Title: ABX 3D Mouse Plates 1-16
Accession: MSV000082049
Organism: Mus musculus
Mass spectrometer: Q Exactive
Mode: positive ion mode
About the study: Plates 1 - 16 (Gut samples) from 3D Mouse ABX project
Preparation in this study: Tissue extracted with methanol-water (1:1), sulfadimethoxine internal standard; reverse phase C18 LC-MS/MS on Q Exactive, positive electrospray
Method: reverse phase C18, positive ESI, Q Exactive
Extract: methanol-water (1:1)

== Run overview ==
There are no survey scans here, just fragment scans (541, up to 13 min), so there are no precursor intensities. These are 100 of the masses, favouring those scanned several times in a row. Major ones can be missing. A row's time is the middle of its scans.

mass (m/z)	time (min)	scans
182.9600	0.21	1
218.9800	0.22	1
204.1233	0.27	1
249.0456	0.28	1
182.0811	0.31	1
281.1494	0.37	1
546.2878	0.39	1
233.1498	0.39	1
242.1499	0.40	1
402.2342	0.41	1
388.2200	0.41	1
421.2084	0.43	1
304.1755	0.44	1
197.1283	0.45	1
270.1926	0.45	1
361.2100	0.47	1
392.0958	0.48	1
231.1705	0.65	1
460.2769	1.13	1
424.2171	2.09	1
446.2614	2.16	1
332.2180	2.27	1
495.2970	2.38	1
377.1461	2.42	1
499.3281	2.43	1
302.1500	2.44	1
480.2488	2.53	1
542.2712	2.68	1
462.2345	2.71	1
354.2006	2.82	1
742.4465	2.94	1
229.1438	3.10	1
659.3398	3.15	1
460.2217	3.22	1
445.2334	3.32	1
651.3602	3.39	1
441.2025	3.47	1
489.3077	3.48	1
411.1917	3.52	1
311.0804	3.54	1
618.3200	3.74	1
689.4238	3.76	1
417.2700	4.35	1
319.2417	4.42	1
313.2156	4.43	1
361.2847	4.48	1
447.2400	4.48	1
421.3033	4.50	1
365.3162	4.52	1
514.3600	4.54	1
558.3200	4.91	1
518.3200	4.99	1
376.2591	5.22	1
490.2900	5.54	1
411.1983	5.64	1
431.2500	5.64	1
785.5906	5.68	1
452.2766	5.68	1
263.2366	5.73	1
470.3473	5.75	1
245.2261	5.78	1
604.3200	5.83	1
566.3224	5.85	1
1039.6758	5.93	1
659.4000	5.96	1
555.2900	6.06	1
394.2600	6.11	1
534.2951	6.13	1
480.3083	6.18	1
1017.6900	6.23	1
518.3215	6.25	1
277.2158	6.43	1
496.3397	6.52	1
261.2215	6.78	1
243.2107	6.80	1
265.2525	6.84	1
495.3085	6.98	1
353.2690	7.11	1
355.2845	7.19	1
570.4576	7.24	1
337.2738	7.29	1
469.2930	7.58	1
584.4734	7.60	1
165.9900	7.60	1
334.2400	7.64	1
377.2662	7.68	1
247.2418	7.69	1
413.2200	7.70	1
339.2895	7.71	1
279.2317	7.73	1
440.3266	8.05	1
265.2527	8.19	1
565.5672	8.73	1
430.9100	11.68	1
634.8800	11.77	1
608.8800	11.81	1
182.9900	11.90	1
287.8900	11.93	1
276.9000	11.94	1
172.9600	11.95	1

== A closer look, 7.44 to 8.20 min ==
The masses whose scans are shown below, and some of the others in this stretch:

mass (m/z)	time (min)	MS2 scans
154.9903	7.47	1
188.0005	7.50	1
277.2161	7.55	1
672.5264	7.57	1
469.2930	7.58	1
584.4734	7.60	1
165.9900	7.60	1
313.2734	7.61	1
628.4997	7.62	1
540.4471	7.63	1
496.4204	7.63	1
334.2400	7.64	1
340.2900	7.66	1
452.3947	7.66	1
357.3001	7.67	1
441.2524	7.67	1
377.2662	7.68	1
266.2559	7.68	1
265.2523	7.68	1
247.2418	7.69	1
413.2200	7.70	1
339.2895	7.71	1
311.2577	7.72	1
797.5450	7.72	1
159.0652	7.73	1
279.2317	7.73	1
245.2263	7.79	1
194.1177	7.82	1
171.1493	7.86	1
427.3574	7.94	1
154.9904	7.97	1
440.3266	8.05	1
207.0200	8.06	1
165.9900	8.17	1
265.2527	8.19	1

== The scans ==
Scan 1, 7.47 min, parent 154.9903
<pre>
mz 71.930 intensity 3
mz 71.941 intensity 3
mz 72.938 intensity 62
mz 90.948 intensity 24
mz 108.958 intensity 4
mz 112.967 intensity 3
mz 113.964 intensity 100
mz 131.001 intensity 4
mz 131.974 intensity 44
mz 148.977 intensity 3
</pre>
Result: Reads as inorganic or metal-containing ion. (p = 0.80)

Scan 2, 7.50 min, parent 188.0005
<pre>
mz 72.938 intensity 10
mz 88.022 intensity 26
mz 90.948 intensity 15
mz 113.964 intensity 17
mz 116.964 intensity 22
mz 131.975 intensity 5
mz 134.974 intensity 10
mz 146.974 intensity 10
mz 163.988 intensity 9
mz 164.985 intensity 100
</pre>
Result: Reads as inorganic or metal-containing ion. (p = 0.80)

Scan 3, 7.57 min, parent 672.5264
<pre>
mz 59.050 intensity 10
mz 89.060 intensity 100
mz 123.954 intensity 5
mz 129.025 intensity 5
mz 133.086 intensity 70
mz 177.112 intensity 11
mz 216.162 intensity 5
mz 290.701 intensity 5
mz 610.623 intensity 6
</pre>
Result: Tentatively CCCCCCCCCCCCCCOCCOCCOCCOCCOCCOCCOCCOCCOCCOCCO or a related isomer (C34H70O11, [M+NH4]+). (p = 0.53) Class: Organooxygen compounds.

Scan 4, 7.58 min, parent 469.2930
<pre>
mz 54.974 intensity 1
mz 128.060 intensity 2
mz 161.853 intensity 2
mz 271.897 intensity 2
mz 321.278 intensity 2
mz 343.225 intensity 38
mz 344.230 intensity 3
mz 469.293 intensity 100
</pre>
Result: Tentative composition C27H42NaO5+. This scan alone may not settle the call. (p = 0.76)

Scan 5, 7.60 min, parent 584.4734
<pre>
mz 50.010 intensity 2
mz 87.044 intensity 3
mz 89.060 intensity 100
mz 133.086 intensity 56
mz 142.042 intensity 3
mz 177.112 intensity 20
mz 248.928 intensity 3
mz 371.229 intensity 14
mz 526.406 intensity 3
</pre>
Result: Tentatively CCCCCCCCCCCCCCOCCOCCOCCOCCOCCOCCOCCOCCO or a related isomer (C30H62O9, [M+NH4]+). (p = 0.60) Class: Organooxygen compounds.

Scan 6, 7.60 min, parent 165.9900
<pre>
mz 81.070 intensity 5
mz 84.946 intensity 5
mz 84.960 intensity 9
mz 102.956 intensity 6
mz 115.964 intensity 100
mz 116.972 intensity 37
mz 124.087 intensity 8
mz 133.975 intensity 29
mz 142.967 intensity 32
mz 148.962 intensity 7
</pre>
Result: Reads as inorganic or metal-containing ion. (p = 0.80)

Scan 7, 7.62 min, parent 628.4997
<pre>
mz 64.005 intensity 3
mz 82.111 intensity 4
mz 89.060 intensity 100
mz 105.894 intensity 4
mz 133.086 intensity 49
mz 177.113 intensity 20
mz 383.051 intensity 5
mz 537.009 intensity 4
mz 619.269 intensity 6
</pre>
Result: Tentatively CCCCCCCCCCCCCCOCCOCCOCCOCCOCCOCCOCCOCCOCCO or a related isomer (C32H66O10, [M+NH4]+). (p = 0.64) Class: Organooxygen compounds.

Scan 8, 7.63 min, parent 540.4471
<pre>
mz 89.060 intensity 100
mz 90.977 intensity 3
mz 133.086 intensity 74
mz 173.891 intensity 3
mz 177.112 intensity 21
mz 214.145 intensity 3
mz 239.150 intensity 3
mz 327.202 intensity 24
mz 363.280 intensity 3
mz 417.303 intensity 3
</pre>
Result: Tentatively CCCCCCCCCCCCCCOCCOCCOCCOCCOCCOCCOCCO or a related isomer (C28H58O8, [M+NH4]+). (p = 0.60) Class: Organooxygen compounds.

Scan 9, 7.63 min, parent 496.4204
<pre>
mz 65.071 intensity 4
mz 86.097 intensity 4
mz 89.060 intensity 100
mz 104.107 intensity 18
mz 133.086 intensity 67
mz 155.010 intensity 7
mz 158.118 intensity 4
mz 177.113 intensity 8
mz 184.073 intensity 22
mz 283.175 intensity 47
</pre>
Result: Ion C26H58NO7+, likely [M+NH4]+ of C26H54O7; structure open. This scan alone may not settle the call. (p = 0.85).
Candidates for C26H54O7 [M+NH4]+, with the chance of each:
- 28% 3,6,9,12,15,18-Hexaoxadotriacontan-1-ol, CCCCCCCCCCCCCCOCCOCCOCCOCCOCCOCCO
- 5% CCCCCCCCCCCCC(C)OCCOCCOCCOCCOCCOCCO (in silico)
- 67% other

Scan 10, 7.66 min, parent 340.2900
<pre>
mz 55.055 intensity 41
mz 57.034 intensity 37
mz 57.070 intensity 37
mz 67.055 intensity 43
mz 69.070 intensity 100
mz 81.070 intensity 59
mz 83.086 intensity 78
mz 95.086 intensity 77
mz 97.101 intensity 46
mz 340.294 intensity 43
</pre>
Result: Fragments with one fitting formula: 97.101 C7H13+, 95.086 C7H11+, 83.086 C6H11+, 81.070 C6H9+, 69.070 C5H9+.

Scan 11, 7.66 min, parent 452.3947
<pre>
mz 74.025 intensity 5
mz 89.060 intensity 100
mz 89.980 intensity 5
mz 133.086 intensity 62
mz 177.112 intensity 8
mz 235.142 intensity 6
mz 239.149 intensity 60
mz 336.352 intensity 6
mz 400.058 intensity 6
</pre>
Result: Likely CCCCCCCCCCCCCCOCCOCCOCCOCCOCCO or a close isomer (C24H50O6, [M+NH4]+). (p = 0.74) Class: Organooxygen compounds.

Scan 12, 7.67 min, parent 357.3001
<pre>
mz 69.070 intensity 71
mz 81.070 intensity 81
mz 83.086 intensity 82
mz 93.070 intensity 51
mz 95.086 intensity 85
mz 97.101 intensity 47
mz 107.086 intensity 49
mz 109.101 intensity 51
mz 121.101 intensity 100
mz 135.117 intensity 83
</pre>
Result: Tentatively the lipid MG 18:1 (C21H40O4, [M+H]+). (p = 0.51)

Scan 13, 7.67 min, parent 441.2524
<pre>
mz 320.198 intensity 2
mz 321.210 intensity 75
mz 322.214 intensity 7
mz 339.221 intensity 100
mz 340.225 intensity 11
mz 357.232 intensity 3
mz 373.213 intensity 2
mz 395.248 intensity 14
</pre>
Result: Ranked ion formulas (unconfirmed): C21H37N4O4S+, score 0.25. Neutral losses: CH2O2 to 395.248.

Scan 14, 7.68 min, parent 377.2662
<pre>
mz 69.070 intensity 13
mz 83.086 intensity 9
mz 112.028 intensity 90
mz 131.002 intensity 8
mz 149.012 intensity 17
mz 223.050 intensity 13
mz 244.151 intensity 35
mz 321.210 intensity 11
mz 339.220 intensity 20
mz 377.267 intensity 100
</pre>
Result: Probably MG 18:2, C21H38O4, as [M+Na]+. Another ion of the same compound would help confirm this. (p = 0.78)

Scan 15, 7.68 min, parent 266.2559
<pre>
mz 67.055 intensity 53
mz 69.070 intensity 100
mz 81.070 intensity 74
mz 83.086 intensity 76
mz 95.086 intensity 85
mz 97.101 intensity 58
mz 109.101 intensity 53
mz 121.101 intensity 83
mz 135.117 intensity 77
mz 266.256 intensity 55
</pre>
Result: Tentatively the lipid FA 18:1 (C18H34O2, [M+H-H2O]+). The selected precursor is its M+1 isotope peak. (p = 0.57)

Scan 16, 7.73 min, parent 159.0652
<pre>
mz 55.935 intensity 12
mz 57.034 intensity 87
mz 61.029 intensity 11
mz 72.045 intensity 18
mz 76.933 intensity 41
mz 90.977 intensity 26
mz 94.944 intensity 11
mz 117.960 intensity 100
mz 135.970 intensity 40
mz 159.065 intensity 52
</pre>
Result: Tentative composition C7H11O4+.

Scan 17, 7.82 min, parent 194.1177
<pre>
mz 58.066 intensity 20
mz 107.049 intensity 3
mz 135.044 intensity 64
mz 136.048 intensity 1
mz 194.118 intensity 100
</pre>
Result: Tentatively (4-carboxyphenyl)methyl-trimethylazanium, C[N+](C)(C)Cc1ccc(C(=O)O)cc1 (C11H16NO2, [M]+). (p = 0.58).
Candidates for C11H16NO2 [M]+, with the chance of each:
- 58% (4-carboxyphenyl)methyl-trimethylazanium, C[N+](C)(C)Cc1ccc(C(=O)O)cc1
- 6% (3-carboxyphenyl)methyl-trimethylazanium, C[N+](C)(C)Cc1cccc(C(=O)O)c1
- 36% other

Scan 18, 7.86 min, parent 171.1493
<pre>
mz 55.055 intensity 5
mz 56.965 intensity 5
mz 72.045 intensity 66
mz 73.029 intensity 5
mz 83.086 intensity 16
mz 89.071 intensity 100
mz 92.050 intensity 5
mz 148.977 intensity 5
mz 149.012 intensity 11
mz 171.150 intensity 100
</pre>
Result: Tentatively 3-Cyclohexyl-1,1-dimethylurea, CN(C)C(=O)NC1CCCCC1 (C9H18N2O, [M+H]+). (p = 0.58).
Candidates for C9H18N2O [M+H]+, with the chance of each:
- 58% 3-Cyclohexyl-1,1-dimethylurea, CN(C)C(=O)NC1CCCCC1
- 42% other

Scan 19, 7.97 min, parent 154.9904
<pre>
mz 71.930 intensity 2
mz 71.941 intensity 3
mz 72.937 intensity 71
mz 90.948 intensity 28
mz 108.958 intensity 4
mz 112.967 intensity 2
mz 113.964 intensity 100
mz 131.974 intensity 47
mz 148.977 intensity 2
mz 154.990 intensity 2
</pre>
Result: Reads as inorganic or metal-containing ion. (p = 0.80)

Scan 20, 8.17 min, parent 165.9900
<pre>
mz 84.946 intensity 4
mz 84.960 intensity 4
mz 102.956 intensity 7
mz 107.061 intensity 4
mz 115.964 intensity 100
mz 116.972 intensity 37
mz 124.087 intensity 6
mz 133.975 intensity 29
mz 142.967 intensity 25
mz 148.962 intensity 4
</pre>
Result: Reads as inorganic or metal-containing ion. (p = 0.80)

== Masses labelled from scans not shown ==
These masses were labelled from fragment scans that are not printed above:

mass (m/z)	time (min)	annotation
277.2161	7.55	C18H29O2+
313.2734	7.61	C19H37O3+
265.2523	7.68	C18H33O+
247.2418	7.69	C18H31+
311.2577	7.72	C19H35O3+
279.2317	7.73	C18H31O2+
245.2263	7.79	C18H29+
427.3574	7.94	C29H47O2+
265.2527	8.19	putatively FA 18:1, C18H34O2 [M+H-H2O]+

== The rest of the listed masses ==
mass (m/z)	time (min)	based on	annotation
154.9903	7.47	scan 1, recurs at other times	probably an inorganic or metal-containing ion (perhaps background, or a peak's tail)
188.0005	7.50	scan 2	probably an inorganic or metal-containing ion
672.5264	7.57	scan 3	tentatively CCCCCCCCCCCCCCOCCOCCOCCOCCOCCOCCOCCOCCOCCOCCO or an isomer, C34H70O11 [M+NH4]+, usually a lab contaminant
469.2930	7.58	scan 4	tentatively C27H42NaO5+
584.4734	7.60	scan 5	tentatively CCCCCCCCCCCCCCOCCOCCOCCOCCOCCOCCOCCOCCO or an isomer, C30H62O9 [M+NH4]+, usually a lab contaminant
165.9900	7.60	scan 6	probably an inorganic or metal-containing ion
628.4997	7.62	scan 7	tentatively CCCCCCCCCCCCCCOCCOCCOCCOCCOCCOCCOCCOCCOCCO or an isomer, C32H66O10 [M+NH4]+, usually a lab contaminant
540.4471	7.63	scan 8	tentatively CCCCCCCCCCCCCCOCCOCCOCCOCCOCCOCCOCCO or an isomer, C28H58O8 [M+NH4]+, usually a lab contaminant
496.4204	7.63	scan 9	probably C26H54O7 [M+NH4]+, in a PEG-type series, so probably a contaminant
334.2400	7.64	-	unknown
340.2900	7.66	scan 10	unknown
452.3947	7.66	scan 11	likely CCCCCCCCCCCCCCOCCOCCOCCOCCOCCO or an isomer, C24H50O6 [M+NH4]+, usually a lab contaminant
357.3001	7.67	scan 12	tentatively MG 18:1, C21H40O4 [M+H]+
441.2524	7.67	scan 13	unknown
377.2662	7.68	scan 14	likely MG 18:2, C21H38O4 [M+Na]+
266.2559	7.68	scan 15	perhaps an isotope peak of C18H33O+
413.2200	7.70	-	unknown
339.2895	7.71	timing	probably [M+H-H2O]+ of the molecule that gives 357.3001 (tentatively MG 18:1)
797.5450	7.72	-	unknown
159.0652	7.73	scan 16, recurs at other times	tentatively C7H11O4+ (perhaps background, or a peak's tail)
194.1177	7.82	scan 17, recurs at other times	tentatively (4-carboxyphenyl)methyl-trimethylazanium, C11H16NO2 [M]+, usually a lab contaminant (perhaps background, or a peak's tail)
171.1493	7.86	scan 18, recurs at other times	tentatively 3-Cyclohexyl-1,1-dimethylurea, C9H18N2O [M+H]+ (perhaps background, or a peak's tail)
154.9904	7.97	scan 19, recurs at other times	probably an inorganic or metal-containing ion (perhaps background, or a peak's tail)
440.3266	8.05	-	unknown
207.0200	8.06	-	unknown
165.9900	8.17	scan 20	probably an inorganic or metal-containing ion

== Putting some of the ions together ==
- At 7.67 min, 2 masses probably come from one molecule, tentatively MG 18:1 (C21H40O4): 357.3001 [M+H]+ and 339.2895 [M+H-H2O]+.